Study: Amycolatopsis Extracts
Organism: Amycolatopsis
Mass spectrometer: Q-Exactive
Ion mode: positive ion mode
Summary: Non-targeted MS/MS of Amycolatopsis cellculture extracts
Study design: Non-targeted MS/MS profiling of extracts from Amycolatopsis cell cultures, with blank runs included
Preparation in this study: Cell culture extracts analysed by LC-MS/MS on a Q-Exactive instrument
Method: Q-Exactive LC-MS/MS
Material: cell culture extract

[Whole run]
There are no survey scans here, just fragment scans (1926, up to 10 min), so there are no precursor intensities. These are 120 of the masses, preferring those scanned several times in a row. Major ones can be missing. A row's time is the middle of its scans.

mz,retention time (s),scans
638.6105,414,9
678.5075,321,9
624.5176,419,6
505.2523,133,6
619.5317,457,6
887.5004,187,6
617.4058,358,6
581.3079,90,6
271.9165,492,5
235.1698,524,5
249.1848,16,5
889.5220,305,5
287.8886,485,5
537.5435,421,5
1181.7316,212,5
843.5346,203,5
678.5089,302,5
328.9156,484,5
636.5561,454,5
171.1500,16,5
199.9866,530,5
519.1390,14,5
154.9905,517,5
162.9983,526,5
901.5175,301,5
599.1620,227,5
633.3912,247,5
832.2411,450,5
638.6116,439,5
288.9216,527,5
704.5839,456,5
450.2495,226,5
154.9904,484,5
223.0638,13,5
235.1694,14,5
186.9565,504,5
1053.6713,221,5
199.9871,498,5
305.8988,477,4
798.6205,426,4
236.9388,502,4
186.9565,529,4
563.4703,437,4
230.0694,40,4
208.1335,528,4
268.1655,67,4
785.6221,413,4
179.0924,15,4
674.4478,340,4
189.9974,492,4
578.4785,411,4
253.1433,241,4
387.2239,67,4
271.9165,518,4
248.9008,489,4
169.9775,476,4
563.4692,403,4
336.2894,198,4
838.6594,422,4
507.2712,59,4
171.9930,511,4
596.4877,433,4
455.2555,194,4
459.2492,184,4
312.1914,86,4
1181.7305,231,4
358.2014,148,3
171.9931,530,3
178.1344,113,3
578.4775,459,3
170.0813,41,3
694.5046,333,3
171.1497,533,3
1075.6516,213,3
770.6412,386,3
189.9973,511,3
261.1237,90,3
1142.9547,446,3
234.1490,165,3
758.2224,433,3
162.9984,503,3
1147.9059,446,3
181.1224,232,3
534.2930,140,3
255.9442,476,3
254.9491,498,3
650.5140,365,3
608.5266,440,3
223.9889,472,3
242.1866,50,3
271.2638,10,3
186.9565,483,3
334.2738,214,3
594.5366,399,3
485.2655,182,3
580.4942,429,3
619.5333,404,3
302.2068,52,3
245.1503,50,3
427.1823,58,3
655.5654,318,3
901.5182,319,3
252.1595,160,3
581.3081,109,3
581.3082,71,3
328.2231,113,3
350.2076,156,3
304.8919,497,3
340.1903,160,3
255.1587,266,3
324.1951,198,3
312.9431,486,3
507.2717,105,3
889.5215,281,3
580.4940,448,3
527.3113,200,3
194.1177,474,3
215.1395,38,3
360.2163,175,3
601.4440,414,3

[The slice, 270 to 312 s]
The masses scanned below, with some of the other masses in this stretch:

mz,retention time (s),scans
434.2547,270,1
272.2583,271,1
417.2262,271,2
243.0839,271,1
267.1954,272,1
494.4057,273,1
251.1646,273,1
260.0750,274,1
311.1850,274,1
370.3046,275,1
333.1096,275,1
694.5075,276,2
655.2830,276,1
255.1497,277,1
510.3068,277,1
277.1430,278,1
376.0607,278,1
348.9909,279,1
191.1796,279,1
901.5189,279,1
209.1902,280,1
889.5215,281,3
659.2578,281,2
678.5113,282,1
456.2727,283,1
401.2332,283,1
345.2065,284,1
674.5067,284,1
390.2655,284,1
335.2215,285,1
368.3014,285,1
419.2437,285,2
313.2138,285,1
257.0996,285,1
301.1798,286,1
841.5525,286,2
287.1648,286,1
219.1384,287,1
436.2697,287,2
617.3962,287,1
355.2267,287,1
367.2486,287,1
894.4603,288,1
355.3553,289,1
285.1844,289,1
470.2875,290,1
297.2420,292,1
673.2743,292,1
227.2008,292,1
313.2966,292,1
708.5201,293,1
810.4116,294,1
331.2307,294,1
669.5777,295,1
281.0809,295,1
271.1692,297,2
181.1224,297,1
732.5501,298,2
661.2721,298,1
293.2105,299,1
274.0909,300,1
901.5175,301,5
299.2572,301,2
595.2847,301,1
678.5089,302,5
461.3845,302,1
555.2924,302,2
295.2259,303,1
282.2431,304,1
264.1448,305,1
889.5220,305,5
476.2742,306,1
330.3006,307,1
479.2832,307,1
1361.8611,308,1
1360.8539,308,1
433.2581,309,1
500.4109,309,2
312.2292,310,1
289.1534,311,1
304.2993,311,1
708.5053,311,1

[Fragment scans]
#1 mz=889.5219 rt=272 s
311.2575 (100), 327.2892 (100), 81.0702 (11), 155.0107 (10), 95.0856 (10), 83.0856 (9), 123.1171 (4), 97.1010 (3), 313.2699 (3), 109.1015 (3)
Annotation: Fragments with one fitting formula: 95.0856 C7H11+, 83.0856 C6H11+, 81.0702 C6H9+.

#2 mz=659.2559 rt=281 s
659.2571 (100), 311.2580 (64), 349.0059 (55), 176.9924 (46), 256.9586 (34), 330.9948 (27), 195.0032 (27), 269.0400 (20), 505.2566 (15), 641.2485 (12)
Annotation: Not annotated.

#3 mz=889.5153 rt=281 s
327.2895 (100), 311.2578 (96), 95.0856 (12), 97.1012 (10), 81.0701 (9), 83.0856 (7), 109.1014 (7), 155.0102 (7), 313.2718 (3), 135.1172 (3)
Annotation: Fragments with one fitting formula: 109.1014 C8H13+, 97.1012 C7H13+, 95.0856 C7H11+, 83.0856 C6H11+, 81.0701 C6H9+.

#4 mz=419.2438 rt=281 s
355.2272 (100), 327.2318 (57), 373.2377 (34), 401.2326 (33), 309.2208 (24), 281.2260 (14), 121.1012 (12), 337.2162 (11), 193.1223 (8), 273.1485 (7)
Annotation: The ion is C24H35O6+. Estimated probability 1.00.
Fragment ions: 121.1012: C9H13+; 193.1223: C12H17O2+; 273.1485: C17H21O3+; 281.2260: C21H29+; 309.2208: C22H29O+; 327.2318: C22H31O2+ loss of C2H4O4; 337.2162: C23H29O2+; 355.2272: C23H31O3+ loss of CH2O2 + H2O; 373.2377: C23H33O4+ loss of CH2O2; 401.2326: C24H33O5+ loss of H2O

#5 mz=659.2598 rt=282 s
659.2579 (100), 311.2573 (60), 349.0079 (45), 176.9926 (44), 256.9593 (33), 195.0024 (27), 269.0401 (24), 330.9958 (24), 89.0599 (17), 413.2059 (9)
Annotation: Fragments with one fitting formula: 89.0599 C4H9O2+.

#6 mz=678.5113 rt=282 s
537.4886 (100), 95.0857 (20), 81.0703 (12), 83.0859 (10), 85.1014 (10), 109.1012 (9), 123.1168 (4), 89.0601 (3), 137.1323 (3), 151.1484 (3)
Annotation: PE 31:0, C36H72NO8P, [M+H]+; phosphatidylethanolamine by its class-specific fragments. Only the total of carbons and double bonds is known.
Fragment ions: 81.0703: C6H9+; 83.0859: C6H11+; 85.1014: C6H13+; 95.0857: C7H11+; 109.1012: C8H13+; 537.4886: C34H65O4+

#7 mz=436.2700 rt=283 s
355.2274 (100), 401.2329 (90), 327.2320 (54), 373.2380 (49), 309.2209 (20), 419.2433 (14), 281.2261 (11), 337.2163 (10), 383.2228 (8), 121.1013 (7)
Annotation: Tentatively CC(C)C1=CC23CCC4C(C)(C(=O)O)CCCC4(C)C2CC1C(C(=O)O)C3C(=O)O or a related isomer (C24H34O6, [M+NH4]+). Estimated probability 0.51.
Fragment ions: 121.1013: C9H13+; 281.2261: C21H29+; 309.2209: C22H29O+; 327.2320: C22H31O2+; 337.2163: C23H29O2+; 355.2274: C23H31O3+; 373.2380: C23H33O4+ loss of CH5NO2; 383.2228: C24H31O4+ loss of 2 H2O + NH3; 401.2329: C24H33O5+ loss of H2O + NH3; 419.2433: C24H35O6+ loss of NH3
Ranked candidates for C24H34O6 [M+NH4]+: CC(C)C1=CC23CCC4C(C)(C(=O)O)CCCC4(C)C2CC1C(C(=O)O)C3C(=O)O, p=36%; CC(C)C1=CC23CCC4C(C)(C(=O)O)CCCC4(C)C2CC1C(OC=O)C3C(=O)O, p=6%; CC(C)C12C=C3C(CC4C(C)(C(=O)O)CCCC4(C)C3CC1)C(C(=O)O)C2C(=O)O, p=4%; something else, p=54%

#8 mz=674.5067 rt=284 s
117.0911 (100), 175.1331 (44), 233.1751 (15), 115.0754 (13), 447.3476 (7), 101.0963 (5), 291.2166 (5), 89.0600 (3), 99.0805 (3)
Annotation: [M+NH4]+ of C33H68O12, probably PPG (11), CC(O)COC(C)COC(C)COC(C)COC(C)COC(C)COC(C)COC(C)COC(C)COC(C)COC(C)CO. Estimated probability 0.71. Likely class: Organooxygen compounds.
Fragment ions: 101.0963: C6H13O+; 115.0754: C6H11O2+; 117.0911: C6H13O2+; 175.1331: C9H19O3+; 233.1751: C12H25O4+; 291.2166: C15H31O5+
Ranked candidates for C33H68O12 [M+NH4]+: PPG (11), CC(O)COC(C)COC(C)COC(C)COC(C)COC(C)COC(C)COC(C)COC(C)COC(C)COC(C)CO, p=71%; something else, p=29%

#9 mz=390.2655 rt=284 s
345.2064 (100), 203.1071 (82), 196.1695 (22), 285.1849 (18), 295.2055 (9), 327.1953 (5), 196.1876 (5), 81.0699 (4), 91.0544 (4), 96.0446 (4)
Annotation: Formula candidates: C23H36NO4+ 0.57. Top candidate: [M+H]+ of C23H35NO4. Under C23H36NO4+: assigned product ions: 345.2064 C21H29O4+, 327.1953 C21H27O3+, 295.2055 C21H27O+, 285.1849 C19H25O2+, 203.1071 C13H15O2+, 196.1695 C12H22NO+, 96.0446 C5H6NO+, 91.0544 C7H7+, 81.0699 C6H9+. Neutral losses: C2H7N to 345.2064.

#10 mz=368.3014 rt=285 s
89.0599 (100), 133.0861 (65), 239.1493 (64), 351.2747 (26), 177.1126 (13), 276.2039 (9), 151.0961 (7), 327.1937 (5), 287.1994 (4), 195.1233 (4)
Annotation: [M+NH4]+ of C18H38O6, probably 3,6,9,12,15-Pentaoxatricosan-1-ol, CCCCCCCCOCCOCCOCCOCCOCCO. Estimated probability 0.70. Likely class: Organooxygen compounds.
Fragment ions: 89.0599: C4H9O2+; 133.0861: C6H13O3+; 151.0961: C6H15O4+; 177.1126: C8H17O4+; 239.1493: C10H23O6+; 351.2747: C18H39O6+ loss of NH3
Ranked candidates for C18H38O6 [M+NH4]+: 3,6,9,12,15-Pentaoxatricosan-1-ol, CCCCCCCCOCCOCCOCCOCCOCCO, p=70%; something else, p=30%

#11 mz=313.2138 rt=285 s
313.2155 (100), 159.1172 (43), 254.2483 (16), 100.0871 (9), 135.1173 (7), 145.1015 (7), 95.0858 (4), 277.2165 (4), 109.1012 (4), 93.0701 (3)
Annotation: Fragments with one fitting formula: 159.1172 C12H15+, 145.1015 C11H13+, 135.1173 C10H15+, 109.1012 C8H13+, 95.0858 C7H11+, 93.0701 C7H9+.

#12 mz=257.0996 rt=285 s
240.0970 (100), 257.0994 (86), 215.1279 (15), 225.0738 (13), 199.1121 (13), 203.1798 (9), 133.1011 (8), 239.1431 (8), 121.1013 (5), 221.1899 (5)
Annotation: Likely formula C16H16OS ([M+H]+, ion C16H17OS+). A better scan would help confirm this. Estimated probability 0.84.
Fragment ions: 121.1013: C9H13+; 133.1011: C10H13+; 199.1121: C14H15O+ loss of C2H2S; 225.0738: C15H13S+ loss of CH4O; 240.0970: C16H16S+•; 257.0994: C16H17OS+ (precursor)

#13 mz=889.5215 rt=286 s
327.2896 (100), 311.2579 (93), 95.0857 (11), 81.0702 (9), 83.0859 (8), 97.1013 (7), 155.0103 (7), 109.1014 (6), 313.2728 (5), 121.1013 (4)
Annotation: Fragments with one fitting formula: 109.1014 C8H13+, 97.1013 C7H13+, 95.0857 C7H11+, 83.0859 C6H11+, 81.0702 C6H9+.

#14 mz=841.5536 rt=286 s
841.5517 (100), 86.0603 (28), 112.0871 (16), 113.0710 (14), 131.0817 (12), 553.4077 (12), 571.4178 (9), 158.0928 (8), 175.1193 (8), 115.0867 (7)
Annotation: Likely formula C39H72N10O10 ([M+H]+, ion C39H73N10O10+). Estimated probability 0.86. Likely class: Carboxylic acids and derivatives.
Fragment ions: 86.0603: C4H8NO+; 112.0871: C5H10N3+; 113.0710: C5H9N2O+; 115.0867: C5H11N2O+; 131.0817: C5H11N2O2+; 158.0928: C6H12N3O2+; 175.1193: C6H15N4O2+; 841.5517: C39H73N10O10+ (precursor)
Ranked candidates for C39H72N10O10 [M+H]+: CCCCCCCCCCCCCCCC(=O)NC(CCCN(O)C=O)C(=O)NC(CCCNC(=N)N)C(=O)N(O)CCCC1NC(=O)C(CCCN(O)C=O)NC1=O (in silico), p=8%; CC(C)CCCCCCCCCCCCC(=O)NC(CCCN(O)C=O)C(=O)NC(CCCNC(=N)N)C(=O)N(O)CCCC1NC(=O)C(CCCN(O)C=O)NC1=O (in silico), p=3%; something else, p=89%

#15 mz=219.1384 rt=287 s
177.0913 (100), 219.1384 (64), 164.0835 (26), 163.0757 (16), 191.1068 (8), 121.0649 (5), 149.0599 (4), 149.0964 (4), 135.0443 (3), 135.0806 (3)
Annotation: The ion is C14H19O2+. Estimated probability 0.99.
Fragment ions: 121.0649: C8H9O+ loss of C6H10O; 149.0599: C9H9O2+ loss of C5H10; 163.0757: C10H11O2+ loss of C4H8; 164.0835: C10H12O2+•; 177.0913: C11H13O2+ loss of C3H6; 191.1068: C12H15O2+ loss of C2H4; 219.1384: C14H19O2+ (precursor)
Ranked candidates for C14H18O2 [M+H]+: 2,2,7,7-tetramethyl-3,6-dihydrofuro[3,2-g][1]benzofuran, CC1(C)Cc2ccc3c(c2O1)OC(C)(C)C3, p=12%; 3,8-dimethyl-2,3,4,7,8,9-hexahydropyrano[2,3-g]chromene, CC1COc2cc3c(cc2C1)OCC(C)C3, p=5%; 2,2-dimethyl-7-(2-methylprop-2-enoxy)-3H-1-benzofuran, C=C(C)COc1cccc2c1OC(C)(C)C2, p=4%; something else, p=79%

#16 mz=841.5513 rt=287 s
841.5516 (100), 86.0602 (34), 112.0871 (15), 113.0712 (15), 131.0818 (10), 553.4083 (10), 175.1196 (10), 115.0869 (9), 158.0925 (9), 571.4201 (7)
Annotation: Likely formula C39H72N10O10 ([M+H]+, ion C39H73N10O10+). Estimated probability 0.86. Likely class: Carboxylic acids and derivatives.
Fragment ions: 86.0602: C4H8NO+; 112.0871: C5H10N3+; 113.0712: C5H9N2O+; 115.0869: C5H11N2O+; 131.0818: C5H11N2O2+; 158.0925: C6H12N3O2+; 175.1196: C6H15N4O2+; 841.5516: C39H73N10O10+ (precursor)
Ranked candidates for C39H72N10O10 [M+H]+: CCCCCCCCCCCCCCCC(=O)NC(CCCN(O)C=O)C(=O)NC(CCCNC(=N)N)C(=O)N(O)CCCC1NC(=O)C(CCCN(O)C=O)NC1=O (in silico), p=8%; CC(C)CCCCCCCCCCCCC(=O)NC(CCCN(O)C=O)C(=O)NC(CCCNC(=N)N)C(=O)N(O)CCCC1NC(=O)C(CCCN(O)C=O)NC1=O (in silico), p=3%; something else, p=89%

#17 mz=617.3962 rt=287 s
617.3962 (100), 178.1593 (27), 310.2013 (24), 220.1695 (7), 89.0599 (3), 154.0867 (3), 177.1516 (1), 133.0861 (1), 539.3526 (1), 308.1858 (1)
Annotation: Formula candidates: C38H53N2O5+ 0.11. Fragments with one fitting formula: 154.0867 C8H12NO2+, 89.0599 C4H9O2+.

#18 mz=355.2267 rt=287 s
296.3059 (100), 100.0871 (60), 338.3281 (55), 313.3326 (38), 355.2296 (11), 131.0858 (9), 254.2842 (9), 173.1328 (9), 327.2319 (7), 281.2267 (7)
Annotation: The ion is C23H31O3+. A better scan would help confirm this. Much of the strong signal is not assigned to this ion.

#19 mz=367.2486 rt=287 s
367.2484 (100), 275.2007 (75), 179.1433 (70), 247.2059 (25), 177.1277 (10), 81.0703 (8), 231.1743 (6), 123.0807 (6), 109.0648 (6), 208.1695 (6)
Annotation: Best ion formula, uncertain: C21H35O5+. Estimated probability 0.62.
Fragment ions: 81.0703: C6H9+; 109.0648: C7H9O+; 123.0807: C8H11O+; 177.1277: C12H17O+; 179.1433: C12H19O+; 231.1743: C16H23O+; 247.2059: C17H27O+; 275.2007: C18H27O2+ loss of C3H8O3; 367.2484: C21H35O5+ (precursor)

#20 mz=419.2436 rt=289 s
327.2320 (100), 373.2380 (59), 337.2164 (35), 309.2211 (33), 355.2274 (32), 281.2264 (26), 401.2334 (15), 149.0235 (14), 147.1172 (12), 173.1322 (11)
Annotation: Elutes with scan 7, and the two masses fit one molecule, C24H34O6, as [M+NH4]+ there and [M+H]+ here. Tentatively CC(C)C1=CC23CCC4C(C)(C(=O)O)CCCC4(C)C2CC1C(C(=O)O)C3C(=O)O or a related isomer (C24H34O6, [M+H]+). Estimated probability 0.51.
Fragment ions: 147.1172: C11H15+; 149.0235: C8H5O3+; 173.1322: C13H17+; 281.2264: C21H29+; 309.2211: C22H29O+; 327.2320: C22H31O2+ loss of C2H4O4; 337.2164: C23H29O2+; 355.2274: C23H31O3+ loss of CH2O2 + H2O; 373.2380: C23H33O4+ loss of CH2O2; 401.2334: C24H33O5+ loss of H2O
Ranked candidates for C24H34O6 [M+H]+: CC(C)C1=CC23CCC4C(C)(C(=O)O)CCCC4(C)C2CC1C(C(=O)O)C3C(=O)O, p=27%; CC(C)C1=CC23CCC4C(C)(C(=O)O)CCCC4(C)C2CC1C(OC=O)C3C(=O)O, p=3%; something else, p=70%

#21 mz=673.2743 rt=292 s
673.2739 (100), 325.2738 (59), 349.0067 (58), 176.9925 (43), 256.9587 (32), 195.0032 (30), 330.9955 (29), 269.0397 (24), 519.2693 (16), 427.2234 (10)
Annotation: Best ion formula, uncertain: C26H52NaO14P2+. Estimated probability 0.65.
Fragment ions: 176.9925: C3H7NaO5P+; 195.0032: C3H9NaO6P+; 256.9587: C3H8NaO8P2+; 325.2738: C20H37O3+; 427.2234: C20H37NaO6P+; 519.2693: C23H45NaO9P+; 673.2739: C26H52NaO14P2+ (precursor)

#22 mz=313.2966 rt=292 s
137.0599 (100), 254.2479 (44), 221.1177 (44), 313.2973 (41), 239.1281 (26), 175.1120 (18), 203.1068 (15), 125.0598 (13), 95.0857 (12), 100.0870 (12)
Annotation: Fragments with one fitting formula: 95.0857 C7H11+.

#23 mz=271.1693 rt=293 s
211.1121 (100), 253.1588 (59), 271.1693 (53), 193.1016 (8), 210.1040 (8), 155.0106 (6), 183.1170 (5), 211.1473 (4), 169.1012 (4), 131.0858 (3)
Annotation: The ion is C18H23O2+. Estimated probability 1.00.
Fragment ions: 183.1170: C14H15+ loss of C4H8O2; 193.1016: C15H13+; 211.1121: C15H15O+ loss of C3H8O; 211.1473: C16H19+ loss of C2H4O2; 253.1588: C18H21O+ loss of H2O; 271.1693: C18H23O2+ (precursor)

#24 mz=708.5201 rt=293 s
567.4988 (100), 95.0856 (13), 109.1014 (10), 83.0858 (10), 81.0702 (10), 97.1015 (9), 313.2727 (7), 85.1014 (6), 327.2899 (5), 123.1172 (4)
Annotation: The ion is C37H75NO9P+. Estimated probability 0.96. Likely class: Glycerophospholipids.
Fragment ions: 81.0702: C6H9+; 83.0858: C6H11+; 85.1014: C6H13+; 95.0856: C7H11+; 97.1015: C7H13+; 109.1014: C8H13+; 123.1172: C9H15+; 313.2727: C19H37O3+; 327.2899: C20H39O3+; 567.4988: C35H67O5+

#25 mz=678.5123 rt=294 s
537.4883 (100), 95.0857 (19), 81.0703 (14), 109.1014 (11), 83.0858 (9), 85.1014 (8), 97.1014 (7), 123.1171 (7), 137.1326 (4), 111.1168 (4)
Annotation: The ion is C36H73NO8P+. Estimated probability 1.00.
Fragment ions: 81.0703: C6H9+; 83.0858: C6H11+; 85.1014: C6H13+; 95.0857: C7H11+; 97.1014: C7H13+; 109.1014: C8H13+; 123.1171: C9H15+; 537.4883: C34H65O4+

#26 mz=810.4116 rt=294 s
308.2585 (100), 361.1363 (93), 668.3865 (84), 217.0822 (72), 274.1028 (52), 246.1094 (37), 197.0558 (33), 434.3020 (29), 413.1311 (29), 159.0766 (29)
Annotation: Fragments with one fitting formula: 159.0766 C6H11N2O3+.

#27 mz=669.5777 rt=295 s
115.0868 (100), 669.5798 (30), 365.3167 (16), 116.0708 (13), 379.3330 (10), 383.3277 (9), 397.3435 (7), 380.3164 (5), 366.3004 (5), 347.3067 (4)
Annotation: Likely formula C39H76N2O6 ([M+H]+, ion C39H77N2O6+). Estimated probability 0.99.
Fragment ions: 115.0868: C5H11N2O+; 116.0708: C5H10NO2+; 347.3067: C22H39N2O+; 365.3167: C22H41N2O2+; 366.3004: C22H40NO3+; 379.3330: C23H43N2O2+; 380.3164: C23H42NO3+; 383.3277: C22H43N2O3+; 397.3435: C23H45N2O3+; 669.5798: C39H77N2O6+ (precursor)
Ranked candidates for C39H76N2O6 [M+H]+: CCCCCCCCCCCCCCCC(CC(=O)NC(CCCN)C(=O)O)OC(=O)CC(O)CCCCCCCCCCCCC (in silico), p=6%; CC(C)CCCCCCCCCCCC(O)CC(=O)OC(CCCCCCCCCCCC(C)C)CC(=O)NC(CCCN)C(=O)O (in silico), p=4%; something else, p=90%

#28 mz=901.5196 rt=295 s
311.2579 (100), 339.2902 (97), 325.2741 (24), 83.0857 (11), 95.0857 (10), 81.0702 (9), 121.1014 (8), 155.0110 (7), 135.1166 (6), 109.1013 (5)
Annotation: Likely formula C43H82O15P2 ([M+H]+, ion C43H83O15P2+). Estimated probability 0.83. Likely class: Glycerophospholipids.
Fragment ions: 81.0702: C6H9+; 83.0857: C6H11+; 95.0857: C7H11+; 109.1013: C8H13+; 121.1014: C9H13+; 135.1166: C10H15+; 155.0110: C3H8O5P+; 311.2579: C19H35O3+; 325.2741: C20H37O3+; 339.2902: C21H39O3+
Ranked candidates for C43H82O15P2 [M+H]+: CCCCCCC=CCCCCCCCC(=O)OCC(O)COP(=O)(O)OCC(O)COP(=O)(O)OCC(O)COC(=O)CCCCCCCC=CCCCCCCCC, p=22%; something else, p=78%

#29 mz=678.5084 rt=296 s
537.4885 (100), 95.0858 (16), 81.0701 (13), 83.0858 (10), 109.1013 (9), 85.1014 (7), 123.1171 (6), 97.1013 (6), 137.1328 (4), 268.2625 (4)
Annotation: phosphatidylethanolamine; PE 31:0; C36H72NO8P; [M+H]+.
Fragment ions: 81.0701: C6H9+; 83.0858: C6H11+; 85.1014: C6H13+; 95.0858: C7H11+; 97.1013: C7H13+; 109.1013: C8H13+; 123.1171: C9H15+; 137.1328: C10H17+; 537.4885: C34H65O4+

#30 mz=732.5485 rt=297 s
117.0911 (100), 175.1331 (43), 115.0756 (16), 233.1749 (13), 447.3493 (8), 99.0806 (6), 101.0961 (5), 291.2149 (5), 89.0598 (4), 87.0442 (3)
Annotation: [M+NH4]+ of C36H74O13, probably PPG (12), CC(O)COC(C)COC(C)COC(C)COC(C)COC(C)COC(C)COC(C)COC(C)COC(C)COC(C)COC(C)CO. Estimated probability 0.89.
Fragment ions: 99.0806: C6H11O+; 101.0961: C6H13O+; 115.0756: C6H11O2+; 117.0911: C6H13O2+; 175.1331: C9H19O3+; 233.1749: C12H25O4+
Ranked candidates for C36H74O13 [M+NH4]+: PPG (12), CC(O)COC(C)COC(C)COC(C)COC(C)COC(C)COC(C)COC(C)COC(C)COC(C)COC(C)COC(C)CO, p=89%; something else, p=11%

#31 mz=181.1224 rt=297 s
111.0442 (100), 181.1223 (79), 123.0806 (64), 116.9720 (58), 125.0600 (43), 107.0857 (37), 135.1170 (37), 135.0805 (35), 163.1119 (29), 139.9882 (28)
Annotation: Likely formula C11H16O2 ([M+H]+, ion C11H17O2+). Estimated probability 0.73.
Fragment ions: 107.0857: C8H11+ loss of C3H6O2; 111.0442: C6H7O2+ loss of C5H10; 123.0806: C8H11O+ loss of C3H6O; 125.0600: C7H9O2+ loss of C4H8; 135.0805: C9H11O+ loss of C2H6O; 135.1170: C10H15+ loss of CH2O2; 163.1119: C11H15O+ loss of H2O; 181.1223: C11H17O2+ (precursor)
Ranked candidates for C11H16O2 [M+H]+: Dihydroactinidiolide, CC1(C)CCCC2(C)OC(=O)C=C12, p=18%; something else, p=82%

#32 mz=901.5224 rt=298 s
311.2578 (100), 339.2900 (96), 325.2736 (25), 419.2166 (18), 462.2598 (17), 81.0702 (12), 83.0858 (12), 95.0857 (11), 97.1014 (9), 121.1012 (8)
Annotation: Likely formula C43H82O15P2 ([M+H]+, ion C43H83O15P2+). Estimated probability 0.82.
Fragment ions: 81.0702: C6H9+; 83.0858: C6H11+; 95.0857: C7H11+; 97.1014: C7H13+; 121.1012: C9H13+; 311.2578: C19H35O3+; 325.2736: C20H37O3+; 339.2900: C21H39O3+
Ranked candidates for C43H82O15P2 [M+H]+: CCCCCCC=CCCCCCCCC(=O)OCC(O)COP(=O)(O)OCC(O)COP(=O)(O)OCC(O)COC(=O)CCCCCCCC=CCCCCCCCC, p=22%; something else, p=78%

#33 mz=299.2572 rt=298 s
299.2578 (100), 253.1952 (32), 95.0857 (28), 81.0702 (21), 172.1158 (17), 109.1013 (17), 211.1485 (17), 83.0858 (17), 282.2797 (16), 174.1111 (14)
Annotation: Likely formula C18H34O3 ([M+H]+, ion C18H35O3+). Estimated probability 0.72.
Fragment ions: 81.0702: C6H9+; 83.0858: C6H11+; 95.0857: C7H11+; 109.1013: C8H13+; 299.2578: C18H35O3+ (precursor)
Ranked candidates for C18H34O3 [M+H]+: FA 18:1+1O, CCCCCCCCC1OC1CCCCCCCC(=O)O, p=9%; 9-Oxooctadecanoic acid, CCCCCCCCCC(=O)CCCCCCCC(=O)O, p=4%; something else, p=87%

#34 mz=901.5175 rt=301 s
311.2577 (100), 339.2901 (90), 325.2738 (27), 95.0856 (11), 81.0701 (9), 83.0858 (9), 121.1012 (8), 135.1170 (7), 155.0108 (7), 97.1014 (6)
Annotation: Best ion formula, uncertain: C43H83O15P2+. Estimated probability 0.83.
Fragment ions: 81.0701: C6H9+; 83.0858: C6H11+; 95.0856: C7H11+; 97.1014: C7H13+; 121.1012: C9H13+; 135.1170: C10H15+; 155.0108: C3H8O5P+; 311.2577: C19H35O3+; 325.2738: C20H37O3+; 339.2901: C21H39O3+

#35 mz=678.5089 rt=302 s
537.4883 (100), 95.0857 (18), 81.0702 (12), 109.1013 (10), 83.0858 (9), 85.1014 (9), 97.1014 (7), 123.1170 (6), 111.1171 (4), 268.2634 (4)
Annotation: phosphatidylethanolamine; PE 31:0; C36H72NO8P; [M+H]+.
Fragment ions: 81.0702: C6H9+; 83.0858: C6H11+; 85.1014: C6H13+; 95.0857: C7H11+; 97.1014: C7H13+; 109.1013: C8H13+; 111.1171: C8H15+; 123.1170: C9H15+; 537.4883: C34H65O4+

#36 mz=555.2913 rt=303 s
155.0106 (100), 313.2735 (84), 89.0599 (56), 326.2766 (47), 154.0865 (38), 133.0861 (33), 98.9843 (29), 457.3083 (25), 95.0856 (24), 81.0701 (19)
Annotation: Probably LPI 16:0, C25H49O12P, as [M+H-H2O]+. A better scan would help confirm this. Estimated probability 0.75.
Fragment ions: 81.0701: C6H9+; 89.0599: C4H9O2+; 95.0856: C7H11+; 98.9843: H4O4P+; 133.0861: C6H13O3+; 155.0106: C3H8O5P+; 313.2735: C19H37O3+

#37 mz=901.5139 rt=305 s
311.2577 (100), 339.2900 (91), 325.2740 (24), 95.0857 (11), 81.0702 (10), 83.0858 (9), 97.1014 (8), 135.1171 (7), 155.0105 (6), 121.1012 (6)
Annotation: Best ion formula, uncertain: C43H83O15P2+. Estimated probability 0.89.
Fragment ions: 81.0702: C6H9+; 83.0858: C6H11+; 95.0857: C7H11+; 97.1014: C7H13+; 121.1012: C9H13+; 135.1171: C10H15+; 155.0105: C3H8O5P+; 311.2577: C19H35O3+; 325.2740: C20H37O3+; 339.2900: C21H39O3+

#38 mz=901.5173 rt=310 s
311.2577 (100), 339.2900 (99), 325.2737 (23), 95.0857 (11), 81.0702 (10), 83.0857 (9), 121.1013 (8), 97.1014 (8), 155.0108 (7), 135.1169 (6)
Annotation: Best ion formula, uncertain: C43H83O15P2+. Estimated probability 0.83. Likely class: Glycerophospholipids.
Fragment ions: 81.0702: C6H9+; 83.0857: C6H11+; 95.0857: C7H11+; 97.1014: C7H13+; 121.1013: C9H13+; 135.1169: C10H15+; 155.0108: C3H8O5P+; 311.2577: C19H35O3+; 325.2737: C20H37O3+; 339.2900: C21H39O3+

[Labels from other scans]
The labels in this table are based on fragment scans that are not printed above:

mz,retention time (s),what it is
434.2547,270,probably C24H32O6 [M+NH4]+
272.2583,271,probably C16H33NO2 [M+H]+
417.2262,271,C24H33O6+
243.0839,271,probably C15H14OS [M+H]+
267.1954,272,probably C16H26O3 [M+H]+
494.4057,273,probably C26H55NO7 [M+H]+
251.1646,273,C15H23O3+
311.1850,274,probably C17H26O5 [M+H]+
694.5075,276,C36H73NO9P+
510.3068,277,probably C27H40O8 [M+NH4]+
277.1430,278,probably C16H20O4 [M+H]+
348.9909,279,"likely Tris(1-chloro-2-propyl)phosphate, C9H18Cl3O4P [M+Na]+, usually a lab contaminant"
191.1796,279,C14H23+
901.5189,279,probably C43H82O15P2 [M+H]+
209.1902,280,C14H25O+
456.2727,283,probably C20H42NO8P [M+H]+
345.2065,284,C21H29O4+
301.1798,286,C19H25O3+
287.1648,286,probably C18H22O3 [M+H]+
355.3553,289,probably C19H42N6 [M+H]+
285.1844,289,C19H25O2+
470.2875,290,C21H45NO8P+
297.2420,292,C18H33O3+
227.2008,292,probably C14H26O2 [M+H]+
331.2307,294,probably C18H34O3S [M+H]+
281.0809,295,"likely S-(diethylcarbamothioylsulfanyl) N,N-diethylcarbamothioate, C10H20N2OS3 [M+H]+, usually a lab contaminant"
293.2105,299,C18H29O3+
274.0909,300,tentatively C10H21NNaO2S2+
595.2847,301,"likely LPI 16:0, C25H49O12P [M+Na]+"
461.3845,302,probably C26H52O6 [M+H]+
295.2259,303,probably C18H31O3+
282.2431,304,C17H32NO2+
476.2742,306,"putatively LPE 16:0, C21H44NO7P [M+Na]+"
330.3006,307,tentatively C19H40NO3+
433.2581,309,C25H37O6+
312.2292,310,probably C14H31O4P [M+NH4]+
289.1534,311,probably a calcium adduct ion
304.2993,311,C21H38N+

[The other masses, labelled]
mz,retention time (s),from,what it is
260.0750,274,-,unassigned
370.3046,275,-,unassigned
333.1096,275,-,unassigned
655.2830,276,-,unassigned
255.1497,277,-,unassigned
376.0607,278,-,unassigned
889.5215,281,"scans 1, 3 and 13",unassigned
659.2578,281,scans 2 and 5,unassigned
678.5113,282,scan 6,"PE 31:0, C36H72NO8P [M+H]+"
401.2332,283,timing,probably [M+H-H2O]+ of the molecule that gives 419.2437 (C24H34O6)
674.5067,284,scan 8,"likely PPG (11), C33H68O12 [M+NH4]+, usually a lab contaminant"
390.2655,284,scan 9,unassigned
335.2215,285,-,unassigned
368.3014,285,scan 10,"likely 3,6,9,12,15-Pentaoxatricosan-1-ol, C18H38O6 [M+NH4]+, usually a lab contaminant"
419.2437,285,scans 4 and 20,"tentatively CC(C)C1=CC23CCC4C(C)(C(=O)O)CCCC4(C)C2CC1C(C(=O)O)C3C(=O)O or an isomer, C24H34O6 [M+H]+"
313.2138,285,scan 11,unassigned
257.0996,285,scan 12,probably C16H16OS [M+H]+
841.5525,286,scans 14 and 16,probably C39H72N10O10 [M+H]+
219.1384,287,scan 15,C14H19O2+
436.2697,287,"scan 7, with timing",probably [M+NH4]+ of the molecule that gives 419.2437 (C24H34O6)
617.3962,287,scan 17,unassigned
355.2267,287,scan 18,probably C23H31O3+ (the spectrum may be mixed)
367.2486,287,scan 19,tentatively C21H35O5+
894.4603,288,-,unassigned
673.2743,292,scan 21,tentatively C26H52NaO14P2+
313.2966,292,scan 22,unassigned
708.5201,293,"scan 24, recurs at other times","C37H75NO9P+ (perhaps background, or a peak's tail)"
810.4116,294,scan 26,unassigned
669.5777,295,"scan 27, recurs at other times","probably C39H76N2O6 [M+H]+ (perhaps background, or a peak's tail)"
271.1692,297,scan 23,C18H23O2+
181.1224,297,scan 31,probably C11H16O2 [M+H]+
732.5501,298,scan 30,"likely PPG (12), C36H74O13 [M+NH4]+, usually a lab contaminant"
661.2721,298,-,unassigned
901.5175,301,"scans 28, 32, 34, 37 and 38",probably C43H82O15P2 [M+H]+
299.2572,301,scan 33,probably C18H34O3 [M+H]+
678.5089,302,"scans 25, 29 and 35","PE 31:0, C36H72NO8P [M+H]+"
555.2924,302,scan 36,"likely LPI 16:0, C25H49O12P [M+H-H2O]+"
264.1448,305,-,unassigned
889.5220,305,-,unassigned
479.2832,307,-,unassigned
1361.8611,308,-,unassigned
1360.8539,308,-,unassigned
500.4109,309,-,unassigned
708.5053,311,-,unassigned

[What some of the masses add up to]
- At 285 s, 3 masses probably come from one molecule, tentatively CC(C)C1=CC23CCC4C(C)(C(=O)O)CCCC4(C)C2CC1C(C(=O)O)C3C(=O)O or an isomer (C24H34O6): 419.2437 [M+H]+, 436.2697 [M+NH4]+ and 401.2332 [M+H-H2O]+.